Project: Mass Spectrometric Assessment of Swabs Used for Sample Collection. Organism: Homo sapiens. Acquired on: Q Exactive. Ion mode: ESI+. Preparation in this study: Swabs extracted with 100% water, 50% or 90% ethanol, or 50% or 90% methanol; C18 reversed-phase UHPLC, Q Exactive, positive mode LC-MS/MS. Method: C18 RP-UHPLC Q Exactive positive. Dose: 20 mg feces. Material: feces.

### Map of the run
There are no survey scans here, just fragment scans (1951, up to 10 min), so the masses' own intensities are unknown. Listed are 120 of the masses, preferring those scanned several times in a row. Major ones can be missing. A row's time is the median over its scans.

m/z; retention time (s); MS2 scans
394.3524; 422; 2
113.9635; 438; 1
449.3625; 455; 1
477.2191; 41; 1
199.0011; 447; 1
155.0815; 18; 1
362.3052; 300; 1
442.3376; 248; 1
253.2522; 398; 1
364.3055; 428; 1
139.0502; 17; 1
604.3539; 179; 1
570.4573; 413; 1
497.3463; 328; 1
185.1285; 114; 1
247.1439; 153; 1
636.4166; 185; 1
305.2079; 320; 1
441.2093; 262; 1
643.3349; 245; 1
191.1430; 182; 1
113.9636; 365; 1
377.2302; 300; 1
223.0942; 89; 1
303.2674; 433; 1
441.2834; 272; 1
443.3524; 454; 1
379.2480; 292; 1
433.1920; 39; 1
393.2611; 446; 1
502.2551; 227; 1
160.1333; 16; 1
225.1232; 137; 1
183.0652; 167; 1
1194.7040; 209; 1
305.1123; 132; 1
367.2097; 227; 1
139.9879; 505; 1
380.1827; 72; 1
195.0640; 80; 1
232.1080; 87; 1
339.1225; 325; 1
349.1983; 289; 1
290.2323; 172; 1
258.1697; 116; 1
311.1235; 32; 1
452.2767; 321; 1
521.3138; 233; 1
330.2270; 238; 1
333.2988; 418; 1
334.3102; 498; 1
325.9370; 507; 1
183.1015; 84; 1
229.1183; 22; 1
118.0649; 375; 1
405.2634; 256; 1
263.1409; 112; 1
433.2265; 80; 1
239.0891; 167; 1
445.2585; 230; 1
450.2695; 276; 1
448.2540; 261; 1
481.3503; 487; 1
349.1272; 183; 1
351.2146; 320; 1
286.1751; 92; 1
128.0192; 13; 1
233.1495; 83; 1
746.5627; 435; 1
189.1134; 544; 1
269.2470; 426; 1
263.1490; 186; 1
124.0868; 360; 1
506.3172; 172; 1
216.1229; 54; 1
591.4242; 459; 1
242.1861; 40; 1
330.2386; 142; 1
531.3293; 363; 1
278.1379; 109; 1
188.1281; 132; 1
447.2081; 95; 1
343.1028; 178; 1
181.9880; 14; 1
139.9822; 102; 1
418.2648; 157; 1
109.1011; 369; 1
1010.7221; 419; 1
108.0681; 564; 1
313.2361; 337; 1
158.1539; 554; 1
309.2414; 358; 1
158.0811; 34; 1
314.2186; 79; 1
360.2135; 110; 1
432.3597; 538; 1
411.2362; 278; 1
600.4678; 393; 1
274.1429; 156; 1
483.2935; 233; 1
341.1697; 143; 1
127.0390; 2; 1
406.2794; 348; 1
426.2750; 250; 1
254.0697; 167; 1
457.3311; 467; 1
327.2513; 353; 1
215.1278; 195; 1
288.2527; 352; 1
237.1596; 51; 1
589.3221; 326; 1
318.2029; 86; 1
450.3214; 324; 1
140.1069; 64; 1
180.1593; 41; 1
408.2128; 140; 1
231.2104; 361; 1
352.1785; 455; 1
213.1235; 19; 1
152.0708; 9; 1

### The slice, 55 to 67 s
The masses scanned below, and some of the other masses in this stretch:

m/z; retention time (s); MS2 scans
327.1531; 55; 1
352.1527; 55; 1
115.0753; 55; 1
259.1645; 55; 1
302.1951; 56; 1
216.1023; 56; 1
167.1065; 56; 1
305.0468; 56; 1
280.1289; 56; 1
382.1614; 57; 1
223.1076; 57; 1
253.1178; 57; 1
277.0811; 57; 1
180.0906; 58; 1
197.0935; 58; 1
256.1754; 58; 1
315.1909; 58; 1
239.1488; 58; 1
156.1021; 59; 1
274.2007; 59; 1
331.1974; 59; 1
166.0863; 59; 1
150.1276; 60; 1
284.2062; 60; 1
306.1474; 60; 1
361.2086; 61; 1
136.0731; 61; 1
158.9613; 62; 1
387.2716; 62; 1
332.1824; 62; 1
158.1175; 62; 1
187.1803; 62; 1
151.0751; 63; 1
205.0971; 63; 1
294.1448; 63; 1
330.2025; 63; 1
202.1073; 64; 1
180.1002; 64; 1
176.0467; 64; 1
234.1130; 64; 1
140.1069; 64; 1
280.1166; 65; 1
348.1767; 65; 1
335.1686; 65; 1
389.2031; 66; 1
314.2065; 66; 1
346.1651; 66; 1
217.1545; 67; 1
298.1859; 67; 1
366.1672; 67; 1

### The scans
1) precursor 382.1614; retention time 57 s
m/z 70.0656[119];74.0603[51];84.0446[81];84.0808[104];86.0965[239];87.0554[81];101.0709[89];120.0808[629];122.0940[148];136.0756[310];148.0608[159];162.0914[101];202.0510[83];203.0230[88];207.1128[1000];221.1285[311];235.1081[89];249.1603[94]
Tentatively Ser-Phe-Glu, NC(CO)C(=O)NC(Cc1ccccc1)C(=O)NC(CCC(=O)O)C(=O)O or a related isomer (C17H23N3O7, [M+H]+).
Assigned peaks: m/z 249.1603 C14H21N2O2+ (C3H3NO5 lost); m/z 235.1081 C12H15N2O3+ (C5H9NO4 lost); m/z 221.1285 C12H17N2O2+ (C5H7NO5 lost); m/z 207.1128 C11H15N2O2+ (C6H9NO5 lost); m/z 202.0510 C11H8NO3+ (C6H16N2O4 lost); m/z 162.0914 C10H12NO+; m/z 148.0608 C5H10NO4+; m/z 136.0756 C8H10NO+; m/z 120.0808 C8H10N+; m/z 101.0709 C4H9N2O+; m/z 87.0554 C3H7N2O+; m/z 86.0965 C5H12N+; m/z 84.0808 C5H10N+; m/z 84.0446 C4H6NO+; m/z 74.0603 C3H8NO+; m/z 70.0656 C4H8N+
Ranked candidates for C17H23N3O7 [M+H]+: Ser-Phe-Glu, NC(CO)C(=O)NC(Cc1ccccc1)C(=O)NC(CCC(=O)O)C(=O)O: 0.13; Phe-Ser-Glu, NC(Cc1ccccc1)C(=O)NC(CO)C(=O)NC(CCC(=O)O)C(=O)O: 0.05; something else: 0.82

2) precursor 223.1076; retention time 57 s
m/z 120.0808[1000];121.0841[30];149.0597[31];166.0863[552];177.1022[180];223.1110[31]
Neutral formula C11H14N2O3 ([M+H]+); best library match Glycyl-L-phenylalanine, SMILES C(Cc1ccccc1)(NC(=O)CN)C(=O)O.
Assigned peaks: m/z 177.1022 C10H13N2O+ (CH2O2 lost); m/z 166.0863 C9H12NO2+ (C2H3NO lost); m/z 149.0597 C9H9O2+ (C2H6N2O lost); m/z 120.0808 C8H10N+ phenylalanine immonium

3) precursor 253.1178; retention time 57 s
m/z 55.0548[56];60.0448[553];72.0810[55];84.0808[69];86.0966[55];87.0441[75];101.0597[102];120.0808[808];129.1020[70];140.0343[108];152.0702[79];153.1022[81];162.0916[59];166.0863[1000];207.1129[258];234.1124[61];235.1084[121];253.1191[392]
Tentative: Ser-phe (C12H16N2O4, [M+H]+), NC(CO)C(=O)NC(Cc1ccccc1)C(=O)O, or a close isomer.
Assigned peaks: m/z 253.1191 precursor; m/z 235.1084 C12H15N2O3+ (H2O lost); m/z 207.1129 C11H15N2O2+ (CH2O2 lost); m/z 166.0863 C9H12NO2+ (C3H5NO2 lost); m/z 162.0916 C10H12NO+ (C2H5NO3 lost); m/z 129.1020 C6H13N2O+ (C6H4O3 lost); m/z 120.0808 C8H10N+ (C4H7NO4 lost); m/z 86.0966 C5H12N+ (C7H5NO4 lost); m/z 84.0808 C5H10N+ (C7H7NO4 lost); m/z 72.0810 C4H10N+ (C8H7NO4 lost); m/z 60.0448 C2H6NO+ (C10H11NO3 lost)

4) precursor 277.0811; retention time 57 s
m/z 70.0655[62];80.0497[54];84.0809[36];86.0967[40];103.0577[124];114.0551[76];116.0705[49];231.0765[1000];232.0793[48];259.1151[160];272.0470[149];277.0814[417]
Tentative composition C13H13N2O5+.
Assigned peaks: m/z 277.0814 precursor; m/z 231.0765 C12H11N2O3+ (CH2O2 lost); m/z 114.0551 C5H8NO2+ (C8H5NO3 lost); m/z 80.0497 C5H6N+ (C8H7NO5 lost); m/z 70.0655 C4H8N+

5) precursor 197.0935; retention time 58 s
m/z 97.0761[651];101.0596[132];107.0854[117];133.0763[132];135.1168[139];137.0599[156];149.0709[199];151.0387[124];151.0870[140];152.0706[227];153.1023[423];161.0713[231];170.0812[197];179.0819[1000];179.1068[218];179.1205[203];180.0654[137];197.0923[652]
Ion formula C12H14NaO+; adduct and structure open. Another ion of the same compound would help confirm this.

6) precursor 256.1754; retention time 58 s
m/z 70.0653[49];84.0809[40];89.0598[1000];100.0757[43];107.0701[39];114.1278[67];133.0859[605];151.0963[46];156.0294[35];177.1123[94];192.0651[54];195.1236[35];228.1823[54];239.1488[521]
Likely pentaethylene glycol, OCCOCCOCCOCCOCCO or a close isomer (C10H22O6, [M+NH4]+). Class: Organooxygen compounds.
Assigned peaks: m/z 239.1488 C10H23O6+ (NH3 lost); m/z 177.1123 C8H17O4+; m/z 151.0963 C6H15O4+ (C4H11NO2 lost); m/z 133.0859 C6H13O3+; m/z 89.0598 C4H9O2+
Ranked candidates for C10H22O6 [M+NH4]+: pentaethylene glycol, OCCOCCOCCOCCOCCO: 0.44; something else: 0.56

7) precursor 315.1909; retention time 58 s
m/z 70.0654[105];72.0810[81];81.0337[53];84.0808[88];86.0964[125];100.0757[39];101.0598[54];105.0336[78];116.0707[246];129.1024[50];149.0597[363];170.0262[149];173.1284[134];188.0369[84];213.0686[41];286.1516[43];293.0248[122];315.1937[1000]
By mass alone: 129.1024 C6H13N2O+, 116.0707 C5H10NO2+, 101.0598 C5H9O2+, 86.0964 C5H12N+, 84.0808 C5H10N+, 81.0337 C5H5O+, 72.0810 C4H10N+, 70.0654 C4H8N+. Formula: undetermined. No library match.

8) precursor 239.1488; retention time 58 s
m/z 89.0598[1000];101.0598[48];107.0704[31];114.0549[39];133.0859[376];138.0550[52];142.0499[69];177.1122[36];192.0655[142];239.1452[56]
Comes out with scan 6, and together they fit one molecule, C10H22O6, as [M+NH4]+ there and [M+H]+ here. The ion is then C10H23O6+.
Assigned peaks: m/z 133.0859 C6H13O3+ (C4H10O3 lost); m/z 101.0598 C5H9O2+; m/z 89.0598 C4H9O2+ (C6H14O4 lost)

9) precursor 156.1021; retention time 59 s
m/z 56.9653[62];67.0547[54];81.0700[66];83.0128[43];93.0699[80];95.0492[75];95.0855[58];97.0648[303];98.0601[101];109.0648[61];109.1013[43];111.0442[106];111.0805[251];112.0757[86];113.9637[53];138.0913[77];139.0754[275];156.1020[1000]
Ion formula C8H14NO2+; adduct and structure open.
Assigned peaks: m/z 156.1020 precursor; m/z 139.0754 C8H11O2+ (NH3 lost); m/z 138.0913 C8H12NO+ (H2O lost); m/z 112.0757 C6H10NO+ (C2H4O lost); m/z 111.0805 C7H11O+ (CH3NO lost); m/z 111.0442 C6H7O2+ (C2H7N lost); m/z 109.0648 C7H9O+ (CH5NO lost); m/z 98.0601 C5H8NO+ (C3H6O lost); m/z 97.0648 C6H9O+ (C2H5NO lost); m/z 95.0855 C7H11+ (CH3NO2 lost); m/z 95.0492 C6H7O+ (C2H7NO lost); m/z 93.0699 C7H9+ (CH5NO2 lost); m/z 83.0128 C4H3O2+ (C4H11N lost); m/z 81.0700 C6H9+ (C2H5NO2 lost); m/z 67.0547 C5H7+ (C3H7NO2 lost)

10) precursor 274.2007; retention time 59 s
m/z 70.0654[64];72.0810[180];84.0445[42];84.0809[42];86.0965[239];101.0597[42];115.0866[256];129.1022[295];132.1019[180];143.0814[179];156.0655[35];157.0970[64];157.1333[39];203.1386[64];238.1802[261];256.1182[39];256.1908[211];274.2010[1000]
Ion C14H28NO4+, likely [M+H]+ of C14H27NO4; structure open. A better scan would help confirm this.
Assigned peaks: m/z 274.2010 precursor; m/z 256.1908 C14H26NO3+ (H2O lost); m/z 238.1802 C14H24NO2+ (2 H2O lost); m/z 132.1019 C6H14NO2+ (C8H14O2 lost); m/z 101.0597 C5H9O2+ (C9H19NO2 lost); m/z 86.0965 C5H12N+ (C9H16O4 lost); m/z 84.0809 C5H10N+ (C9H18O4 lost); m/z 84.0445 C4H6NO+ (C10H22O3 lost); m/z 72.0810 C4H10N+; m/z 70.0654 C4H8N+
Ranked candidates for C14H27NO4 [M+H]+: CC1NC(CCCCCC(O)CC(=O)O)CCC1O (in silico): 0.14; CCCC(O)CC1CCCC(CC(O)CC(=O)O)N1 (in silico): 0.03; something else: 0.83

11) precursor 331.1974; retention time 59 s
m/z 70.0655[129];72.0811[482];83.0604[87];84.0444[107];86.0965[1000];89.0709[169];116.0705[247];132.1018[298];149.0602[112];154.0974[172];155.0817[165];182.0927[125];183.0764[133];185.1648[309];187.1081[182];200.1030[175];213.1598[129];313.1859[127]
Ion C14H27N4O5+, likely [M+H]+ of C14H26N4O5; structure open.
Assigned peaks: m/z 313.1859 C14H25N4O4+ (H2O lost); m/z 213.1598 C11H21N2O2+ (C3H6N2O3 lost); m/z 200.1030 C8H14N3O3+ (C6H13NO2 lost); m/z 187.1081 C8H15N2O3+ (C6H12N2O2 lost); m/z 185.1648 C10H21N2O+ (C4H6N2O4 lost); m/z 183.0764 C8H11N2O3+ (C6H16N2O2 lost); m/z 182.0927 C8H12N3O2+ (C6H15NO3 lost); m/z 155.0817 C7H11N2O2+ (C7H16N2O3 lost); m/z 154.0974 C7H12N3O+ (C7H15NO4 lost); m/z 149.0602 C9H9O2+; m/z 132.1018 C6H14NO2+ (C8H13N3O3 lost); m/z 116.0705 C5H10NO2+; m/z 89.0709 C3H9N2O+; m/z 86.0965 C5H12N+; m/z 84.0444 C4H6NO+; m/z 83.0604 C4H7N2+; m/z 72.0811 C4H10N+; m/z 70.0655 C4H8N+
Ranked candidates for C14H26N4O5 [M+H]+: Gln-Ala-Ile, CCC(C)C(NC(=O)C(C)NC(=O)C(N)CCC(N)=O)C(=O)O: 0.06; Gln-Ala-Leu, CC(C)CC(NC(=O)C(C)NC(=O)C(N)CCC(N)=O)C(=O)O: 0.05; something else: 0.89

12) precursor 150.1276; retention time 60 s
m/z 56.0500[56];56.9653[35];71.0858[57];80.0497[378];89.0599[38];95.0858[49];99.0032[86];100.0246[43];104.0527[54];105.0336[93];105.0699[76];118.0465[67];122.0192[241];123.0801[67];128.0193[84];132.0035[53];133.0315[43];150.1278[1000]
Ion formula C10H16N+; adduct and structure open.

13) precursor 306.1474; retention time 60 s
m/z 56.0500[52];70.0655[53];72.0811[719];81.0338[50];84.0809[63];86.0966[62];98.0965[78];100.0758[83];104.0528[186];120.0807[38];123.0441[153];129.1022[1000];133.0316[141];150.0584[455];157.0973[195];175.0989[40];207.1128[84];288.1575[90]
Ion C12H24N3O4S+, likely [M+H]+ of C12H23N3O4S; structure open. Class: Carboxylic acids and derivatives.
Assigned peaks: m/z 207.1128 C11H15N2O2+; m/z 157.0973 C7H13N2O2+ (C5H11NO2S lost); m/z 150.0584 C5H12NO2S+ (C7H12N2O2 lost); m/z 133.0316 C5H9O2S+ (C7H15N3O2 lost); m/z 129.1022 C6H13N2O+ (C6H11NO3S lost); m/z 123.0441 C7H7O2+; m/z 104.0528 C4H10NS+; m/z 100.0758 C5H10NO+; m/z 98.0965 C6H12N+; m/z 86.0966 C5H12N+; m/z 84.0809 C5H10N+; m/z 81.0338 C5H5O+; m/z 72.0811 C4H10N+; m/z 70.0655 C4H8N+; m/z 56.0500 C3H6N+
Ranked candidates for C12H23N3O4S [M+H]+: Val-Gly-Met, CSCCC(NC(=O)CNC(=O)C(N)C(C)C)C(=O)O: 0.23; Gly-Val-Met, CSCCC(NC(=O)C(NC(=O)CN)C(C)C)C(=O)O: 0.10; something else: 0.67

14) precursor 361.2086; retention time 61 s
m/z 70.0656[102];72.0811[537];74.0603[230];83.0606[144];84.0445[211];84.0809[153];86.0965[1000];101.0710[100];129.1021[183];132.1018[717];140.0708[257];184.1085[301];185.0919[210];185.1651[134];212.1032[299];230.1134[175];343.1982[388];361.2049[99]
Tentatively Gln-Thr-Leu, CC(C)CC(NC(=O)C(NC(=O)C(N)CCC(N)=O)C(C)O)C(=O)O or a related isomer (C15H28N4O6, [M+H]+).
Assigned peaks: m/z 361.2049 precursor; m/z 343.1982 C15H27N4O5+ (H2O lost); m/z 230.1134 C9H16N3O4+ (C6H13NO2 lost); m/z 212.1032 C9H14N3O3+ (C6H15NO3 lost); m/z 185.1651 C10H21N2O+ (C5H8N2O5 lost); m/z 185.0919 C8H13N2O3+ (C7H16N2O3 lost); m/z 184.1085 C8H14N3O2+ (C7H15NO4 lost); m/z 140.0708 C7H10NO2+; m/z 132.1018 C6H14NO2+; m/z 129.1021 C6H13N2O+; m/z 101.0710 C4H9N2O+; m/z 86.0965 C5H12N+; m/z 84.0809 C5H10N+; m/z 84.0445 C4H6NO+; m/z 83.0606 C4H7N2+; m/z 74.0603 C3H8NO+; m/z 72.0811 C4H10N+; m/z 70.0656 C4H8N+
Ranked candidates for C15H28N4O6 [M+H]+: Gln-Thr-Leu, CC(C)CC(NC(=O)C(NC(=O)C(N)CCC(N)=O)C(C)O)C(=O)O: 0.30; Gln-Thr-Ile, CCC(C)C(NC(=O)C(NC(=O)C(N)CCC(N)=O)C(C)O)C(=O)O: 0.11; something else: 0.59

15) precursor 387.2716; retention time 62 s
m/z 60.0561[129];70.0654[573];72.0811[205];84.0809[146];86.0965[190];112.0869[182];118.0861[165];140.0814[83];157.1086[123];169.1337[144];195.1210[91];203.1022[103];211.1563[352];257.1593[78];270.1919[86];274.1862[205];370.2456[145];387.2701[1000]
Ion C17H35N6O4+, likely [M+H]+ of C17H34N6O4; structure open.
Assigned peaks: m/z 387.2701 precursor; m/z 370.2456 C17H32N5O4+ (NH3 lost); m/z 274.1862 C11H24N5O3+ (C6H11NO lost); m/z 270.1919 C12H24N5O2+ (C5H11NO2 lost); m/z 211.1563 C10H19N4O+ (C7H16N2O3 lost); m/z 203.1022 C8H15N2O4+ (C9H20N4 lost); m/z 169.1337 C9H17N2O+; m/z 157.1086 C6H13N4O+; m/z 140.0814 C6H10N3O+; m/z 118.0861 C5H12NO2+; m/z 112.0869 C5H10N3+; m/z 86.0965 C5H12N+; m/z 84.0809 C5H10N+; m/z 72.0811 C4H10N+; m/z 70.0654 C4H8N+
Ranked candidates for C17H34N6O4 [M+H]+: Arg-Val-Ile, CCC(C)C(NC(=O)C(NC(=O)C(N)CCCN=C(N)N)C(C)C)C(=O)O: 0.17; Arg-Val-Leu, CC(C)CC(NC(=O)C(NC(=O)C(N)CCCN=C(N)N)C(C)C)C(=O)O: 0.09; something else: 0.74

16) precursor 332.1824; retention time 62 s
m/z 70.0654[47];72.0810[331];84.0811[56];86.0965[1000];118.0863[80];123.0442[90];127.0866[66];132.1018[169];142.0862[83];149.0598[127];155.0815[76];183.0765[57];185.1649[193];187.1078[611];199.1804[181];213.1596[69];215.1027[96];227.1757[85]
Tentatively Asp-Val-Val, CC(C)C(NC(=O)C(NC(=O)C(N)CC(=O)O)C(C)C)C(=O)O or a related isomer (C14H25N3O6, [M+H]+).
Assigned peaks: m/z 227.1757 C12H23N2O2+ (C2H3NO4 lost); m/z 215.1027 C9H15N2O4+ (C5H11NO2 lost); m/z 213.1596 C11H21N2O2+ (C3H5NO4 lost); m/z 199.1804 C11H23N2O+ (C3H3NO5 lost); m/z 187.1078 C8H15N2O3+ (C6H11NO3 lost); m/z 185.1649 C10H21N2O+ (C4H5NO5 lost); m/z 183.0765 C8H11N2O3+ (C6H15NO3 lost); m/z 155.0815 C7H11N2O2+ (C7H15NO4 lost); m/z 149.0598 C9H9O2+; m/z 142.0862 C7H12NO2+ (C7H14N2O4 lost); m/z 132.1018 C6H14NO2+; m/z 127.0866 C6H11N2O+; m/z 123.0442 C7H7O2+; m/z 118.0863 C5H12NO2+; m/z 86.0965 C5H12N+; m/z 84.0811 C5H10N+; m/z 72.0810 C4H10N+; m/z 70.0654 C4H8N+

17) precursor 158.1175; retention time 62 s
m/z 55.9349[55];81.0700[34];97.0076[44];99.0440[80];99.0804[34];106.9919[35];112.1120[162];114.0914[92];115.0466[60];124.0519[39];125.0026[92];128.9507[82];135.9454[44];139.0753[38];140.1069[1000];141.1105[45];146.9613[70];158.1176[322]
Ion formula C8H16NO2+; adduct and structure open.
Assigned peaks: m/z 158.1176 precursor; m/z 140.1069 C8H14NO+ (H2O lost); m/z 114.0914 C6H12NO+ (C2H4O lost); m/z 112.1120 C7H14N+ (CH2O2 lost); m/z 99.0440 C5H7O2+ (C3H9N lost)

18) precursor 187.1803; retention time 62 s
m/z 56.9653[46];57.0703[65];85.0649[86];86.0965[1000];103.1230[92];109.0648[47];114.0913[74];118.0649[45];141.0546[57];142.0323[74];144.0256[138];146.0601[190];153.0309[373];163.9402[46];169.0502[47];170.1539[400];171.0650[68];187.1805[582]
Ion C10H23N2O+, likely [M+H]+ of C10H22N2O; structure open.
Assigned peaks: m/z 187.1805 precursor; m/z 170.1539 C10H20NO+ (NH3 lost); m/z 114.0913 C6H12NO+ (C4H11N lost); m/z 103.1230 C5H15N2+ (C5H8O lost); m/z 86.0965 C5H12N+ (C5H11NO lost); m/z 85.0649 C5H9O+ (C5H14N2 lost); m/z 57.0703 C4H9+ (C6H14N2O lost)

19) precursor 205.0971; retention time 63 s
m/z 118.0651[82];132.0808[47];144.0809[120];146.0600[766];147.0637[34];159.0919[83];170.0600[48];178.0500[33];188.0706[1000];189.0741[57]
C11H12N2O2, seen as [M+H]+. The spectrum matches Tryptophan, NC(Cc1c[nH]c2ccccc12)C(=O)O (MSI level 2). The isomer O=C(O)CNCc1c[nH]c2ccccc12 fits about as well.
Assigned peaks: m/z 188.0706 C11H10NO2+ (NH3 lost); m/z 170.0600 C11H8NO+ (H2O + NH3 lost); m/z 159.0919 C10H11N2+ (CH2O2 lost); m/z 146.0600 C9H8NO+ (C2H5NO lost); m/z 144.0809 C10H10N+ (CH3NO2 lost); m/z 132.0808 C9H10N+ (C2H3NO2 lost); m/z 118.0651 C8H8N+ (C3H5NO2 lost)

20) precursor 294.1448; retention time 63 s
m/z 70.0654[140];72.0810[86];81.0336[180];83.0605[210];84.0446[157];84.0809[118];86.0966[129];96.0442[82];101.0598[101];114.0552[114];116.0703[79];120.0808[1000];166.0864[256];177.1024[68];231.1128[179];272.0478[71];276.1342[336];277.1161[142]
Tentatively Gln-Phe, NC(=O)CCC(N)C(=O)NC(Cc1ccccc1)C(=O)O or a related isomer (C14H19N3O4, [M+H]+).
Assigned peaks: m/z 276.1342 C14H18N3O3+ (H2O lost); m/z 231.1128 C13H15N2O2+ (CH5NO2 lost); m/z 177.1024 C10H13N2O+ (C4H7NO3 lost); m/z 166.0864 C9H12NO2+ (C5H8N2O2 lost); m/z 120.0808 C8H10N+ (C6H10N2O4 lost); m/z 116.0703 C5H10NO2+ (C9H10N2O2 lost); m/z 114.0552 C5H8NO2+ (C9H12N2O2 lost); m/z 101.0598 C5H9O2+ (C9H11N3O2 lost); m/z 96.0442 C5H6NO+ (C9H14N2O3 lost); m/z 86.0966 C5H12N+; m/z 84.0809 C5H10N+; m/z 84.0446 C4H6NO+; m/z 83.0605 C4H7N2+; m/z 81.0336 C5H5O+; m/z 72.0810 C4H10N+; m/z 70.0654 C4H8N+

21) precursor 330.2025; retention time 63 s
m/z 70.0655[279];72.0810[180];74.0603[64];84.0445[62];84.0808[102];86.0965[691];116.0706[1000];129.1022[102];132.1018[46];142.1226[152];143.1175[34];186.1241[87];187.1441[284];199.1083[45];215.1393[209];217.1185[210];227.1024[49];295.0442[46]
Tentatively Ile-Thr-Pro, CCC(C)C(N)C(=O)NC(C(=O)N1CCCC1C(=O)O)C(C)O or a related isomer (C15H27N3O5, [M+H]+).
Assigned peaks: m/z 227.1024 C10H15N2O4+ (C5H13NO lost); m/z 217.1185 C9H17N2O4+ (C6H11NO lost); m/z 215.1393 C10H19N2O3+ (C5H9NO2 lost); m/z 199.1083 C9H15N2O3+ (C6H13NO2 lost); m/z 187.1441 C9H19N2O2+ (C6H9NO3 lost); m/z 186.1241 C8H16N3O2+ (C7H12O3 lost); m/z 142.1226 C8H16NO+ (C7H12N2O4 lost); m/z 132.1018 C6H14NO2+ (C9H14N2O3 lost); m/z 129.1022 C6H13N2O+; m/z 116.0706 C5H10NO2+; m/z 86.0965 C5H12N+; m/z 84.0808 C5H10N+; m/z 84.0445 C4H6NO+; m/z 74.0603 C3H8NO+; m/z 72.0810 C4H10N+; m/z 70.0655 C4H8N+
Ranked candidates for C15H27N3O5 [M+H]+: Ile-Thr-Pro, CCC(C)C(N)C(=O)NC(C(=O)N1CCCC1C(=O)O)C(C)O: 0.09; Leu-Thr-Pro, CC(C)CC(N)C(=O)NC(C(=O)N1CCCC1C(=O)O)C(C)O: 0.07; something else: 0.84

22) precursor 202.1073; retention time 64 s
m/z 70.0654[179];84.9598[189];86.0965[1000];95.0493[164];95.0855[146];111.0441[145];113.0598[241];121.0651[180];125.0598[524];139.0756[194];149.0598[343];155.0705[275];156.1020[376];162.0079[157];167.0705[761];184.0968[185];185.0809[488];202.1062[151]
Ion formula C9H16NO4+; adduct and structure open.
Assigned peaks: m/z 202.1062 precursor; m/z 185.0809 C9H13O4+ (NH3 lost); m/z 184.0968 C9H14NO3+ (H2O lost); m/z 167.0705 C9H11O3+ (H2O + NH3 lost); m/z 156.1020 C8H14NO2+ (CH2O2 lost); m/z 155.0705 C8H11O3+ (CH5NO lost); m/z 149.0598 C9H9O2+ (2 H2O + NH3 lost); m/z 139.0756 C8H11O2+ (CH5NO2 lost); m/z 125.0598 C7H9O2+ (C2H7NO2 lost); m/z 121.0651 C8H9O+; m/z 113.0598 C6H9O2+ (C3H7NO2 lost); m/z 111.0441 C6H7O2+ (C3H9NO2 lost); m/z 95.0855 C7H11+ (C2H5NO4 lost); m/z 95.0493 C6H7O+ (C3H9NO3 lost); m/z 86.0965 C5H12N+ (C4H4O4 lost); m/z 70.0654 C4H8N+ (C5H8O4 lost)

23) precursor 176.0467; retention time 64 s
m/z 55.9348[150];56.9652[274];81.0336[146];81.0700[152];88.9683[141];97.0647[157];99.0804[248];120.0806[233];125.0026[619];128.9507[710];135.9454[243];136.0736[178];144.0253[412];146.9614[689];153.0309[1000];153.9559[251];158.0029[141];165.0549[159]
By mass alone: 81.0700 C6H9+. Formula: undetermined. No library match.

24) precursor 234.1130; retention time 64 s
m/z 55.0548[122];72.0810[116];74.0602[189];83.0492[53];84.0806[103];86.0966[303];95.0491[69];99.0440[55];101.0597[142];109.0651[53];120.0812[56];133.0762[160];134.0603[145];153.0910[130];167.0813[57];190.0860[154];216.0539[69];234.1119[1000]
Ion C13H16NO3+, likely [M+H]+ of C13H15NO3; structure open.
Assigned peaks: m/z 234.1119 precursor; m/z 190.0860 C11H12NO2+ (C2H4O lost); m/z 153.0910 C9H13O2+ (C4H3NO lost); m/z 134.0603 C8H8NO+ (C5H8O2 lost); m/z 120.0812 C8H10N+ (C5H6O3 lost); m/z 109.0651 C7H9O+ (C6H7NO2 lost); m/z 101.0597 C5H9O2+ (C8H7NO lost); m/z 99.0440 C5H7O2+ (C8H9NO lost); m/z 95.0491 C6H7O+ (C7H9NO2 lost); m/z 86.0966 C5H12N+ (C8H4O3 lost); m/z 84.0806 C5H10N+ (C8H6O3 lost); m/z 83.0492 C5H7O+ (C8H9NO2 lost); m/z 74.0602 C3H8NO+ (C10H8O2 lost); m/z 72.0810 C4H10N+ (C9H6O3 lost); m/z 55.0548 C4H7+ (C9H9NO3 lost)

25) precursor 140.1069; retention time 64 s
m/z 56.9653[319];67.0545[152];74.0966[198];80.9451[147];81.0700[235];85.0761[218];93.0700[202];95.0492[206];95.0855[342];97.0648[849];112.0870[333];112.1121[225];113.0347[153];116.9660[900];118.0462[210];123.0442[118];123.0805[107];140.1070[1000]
Ion formula C8H14NO+; adduct and structure open.
Assigned peaks: m/z 140.1070 precursor; m/z 123.0805 C8H11O+ (NH3 lost); m/z 112.1121 C7H14N+ (CO lost); m/z 97.0648 C6H9O+ (C2H5N lost); m/z 95.0855 C7H11+ (CH3NO lost); m/z 95.0492 C6H7O+ (C2H7N lost); m/z 93.0700 C7H9+ (CH5NO lost); m/z 81.0700 C6H9+ (C2H5NO lost); m/z 74.0966 C4H12N+ (C4H2O lost); m/z 67.0545 C5H7+ (C3H7NO lost)

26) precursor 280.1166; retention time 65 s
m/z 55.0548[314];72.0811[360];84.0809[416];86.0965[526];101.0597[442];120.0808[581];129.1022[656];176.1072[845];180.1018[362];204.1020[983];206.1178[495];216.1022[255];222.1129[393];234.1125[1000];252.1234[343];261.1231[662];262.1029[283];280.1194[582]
Tentative composition C14H18NO5+.
Assigned peaks: m/z 280.1194 precursor; m/z 252.1234 C13H18NO4+ (CO lost); m/z 234.1125 C13H16NO3+ (CH2O2 lost); m/z 222.1129 C12H16NO3+ (C2H2O2 lost); m/z 216.1022 C13H14NO2+ (CH2O2 + H2O lost); m/z 206.1178 C12H16NO2+ (C2H2O3 lost); m/z 204.1020 C12H14NO2+ (C2H4O3 lost); m/z 180.1018 C10H14NO2+ (C4H4O3 lost); m/z 176.1072 C11H14NO+ (C3H4O4 lost); m/z 120.0808 C8H10N+ (C6H8O5 lost); m/z 101.0597 C5H9O2+ (C9H9NO3 lost); m/z 86.0965 C5H12N+ (C9H6O5 lost); m/z 84.0809 C5H10N+ (C9H8O5 lost); m/z 72.0811 C4H10N+; m/z 55.0548 C4H7+

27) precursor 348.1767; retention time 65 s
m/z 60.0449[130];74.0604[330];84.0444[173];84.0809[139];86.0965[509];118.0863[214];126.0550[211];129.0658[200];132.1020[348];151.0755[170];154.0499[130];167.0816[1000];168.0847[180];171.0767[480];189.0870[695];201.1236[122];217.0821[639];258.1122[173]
Ion C14H26N3O7+, likely [M+H]+ of C14H25N3O7; structure open.
Assigned peaks: m/z 217.0821 C8H13N2O5+ (C6H13NO2 lost); m/z 201.1236 C9H17N2O3+ (C5H9NO4 lost); m/z 189.0870 C7H13N2O4+ (C7H13NO3 lost); m/z 171.0767 C7H11N2O3+ (C7H15NO4 lost); m/z 167.0816 C8H11N2O2+ (C6H15NO5 lost); m/z 154.0499 C7H8NO3+ (C7H18N2O4 lost); m/z 151.0755 C9H11O2+ (C5H15N3O5 lost); m/z 132.1020 C6H14NO2+; m/z 129.0658 C5H9N2O2+; m/z 126.0550 C6H8NO2+; m/z 118.0863 C5H12NO2+; m/z 86.0965 C5H12N+; m/z 84.0809 C5H10N+; m/z 84.0444 C4H6NO+; m/z 74.0604 C3H8NO+; m/z 60.0449 C2H6NO+

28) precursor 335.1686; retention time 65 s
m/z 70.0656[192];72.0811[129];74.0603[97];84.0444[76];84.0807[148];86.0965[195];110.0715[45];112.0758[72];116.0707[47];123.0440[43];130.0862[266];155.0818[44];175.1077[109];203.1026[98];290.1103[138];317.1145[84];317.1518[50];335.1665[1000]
Mass differences fit C2H7N to 290.1103. By mass alone: 116.0707 C5H10NO2+, 112.0758 C6H10NO+, 86.0965 C5H12N+, 84.0807 C5H10N+, 84.0444 C4H6NO+, 74.0603 C3H8NO+, 72.0811 C4H10N+, 70.0656 C4H8N+. Formula: undetermined. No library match.

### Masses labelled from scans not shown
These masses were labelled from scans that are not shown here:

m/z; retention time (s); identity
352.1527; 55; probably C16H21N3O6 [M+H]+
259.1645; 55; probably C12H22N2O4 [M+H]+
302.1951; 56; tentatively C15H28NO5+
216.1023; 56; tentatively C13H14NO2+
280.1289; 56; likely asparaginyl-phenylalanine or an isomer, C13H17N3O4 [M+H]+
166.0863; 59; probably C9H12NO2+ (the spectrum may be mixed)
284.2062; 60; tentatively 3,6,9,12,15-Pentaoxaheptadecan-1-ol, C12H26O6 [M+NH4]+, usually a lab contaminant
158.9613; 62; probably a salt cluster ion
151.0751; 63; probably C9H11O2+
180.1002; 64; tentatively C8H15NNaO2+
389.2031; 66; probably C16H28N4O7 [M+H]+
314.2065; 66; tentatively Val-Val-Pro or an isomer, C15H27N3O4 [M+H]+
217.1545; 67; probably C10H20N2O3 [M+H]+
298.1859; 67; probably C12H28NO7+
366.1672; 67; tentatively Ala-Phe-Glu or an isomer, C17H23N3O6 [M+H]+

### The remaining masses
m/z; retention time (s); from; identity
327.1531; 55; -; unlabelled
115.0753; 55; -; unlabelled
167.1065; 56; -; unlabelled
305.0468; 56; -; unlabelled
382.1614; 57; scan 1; tentatively Ser-Phe-Glu or an isomer, C17H23N3O7 [M+H]+
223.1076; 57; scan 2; putatively Glycyl-L-phenylalanine, C11H14N2O3 [M+H]+
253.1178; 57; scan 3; tentatively Ser-phe or an isomer, C12H16N2O4 [M+H]+
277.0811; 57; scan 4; tentatively C13H13N2O5+
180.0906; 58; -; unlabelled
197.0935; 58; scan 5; probably C12H14NaO+
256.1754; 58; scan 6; likely pentaethylene glycol or an isomer, C10H22O6 [M+NH4]+, usually a lab contaminant
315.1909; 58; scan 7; unlabelled
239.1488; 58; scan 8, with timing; probably [M+H]+ of the molecule that gives 256.1754 (likely pentaethylene glycol or an isomer), usually a lab contaminant
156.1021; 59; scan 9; C8H14NO2+
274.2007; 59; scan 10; probably C14H27NO4 [M+H]+
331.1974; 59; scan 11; probably C14H26N4O5 [M+H]+
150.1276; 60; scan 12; probably C10H16N+
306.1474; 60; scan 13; probably C12H23N3O4S [M+H]+
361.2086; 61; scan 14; tentatively Gln-Thr-Leu or an isomer, C15H28N4O6 [M+H]+
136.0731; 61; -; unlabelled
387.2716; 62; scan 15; probably C17H34N6O4 [M+H]+
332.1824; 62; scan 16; tentatively Asp-Val-Val or an isomer, C14H25N3O6 [M+H]+
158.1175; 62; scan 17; C8H16NO2+
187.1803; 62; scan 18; probably C10H22N2O [M+H]+
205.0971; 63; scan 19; putatively Tryptophan or an isomer, C11H12N2O2 [M+H]+
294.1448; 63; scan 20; tentatively Gln-Phe or an isomer, C14H19N3O4 [M+H]+
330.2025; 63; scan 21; tentatively Ile-Thr-Pro or an isomer, C15H27N3O5 [M+H]+
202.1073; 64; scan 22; C9H16NO4+
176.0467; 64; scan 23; unlabelled
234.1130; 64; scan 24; probably C13H15NO3 [M+H]+
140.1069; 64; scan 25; C8H14NO+
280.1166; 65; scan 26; tentatively C14H18NO5+
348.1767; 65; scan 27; probably C14H25N3O7 [M+H]+
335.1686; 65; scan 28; unlabelled
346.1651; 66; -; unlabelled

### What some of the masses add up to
- At 58 s, 2 masses probably come from one molecule, likely pentaethylene glycol or an isomer (C10H22O6), usually a lab contaminant: 256.1754 [M+NH4]+ and 239.1488 [M+H]+.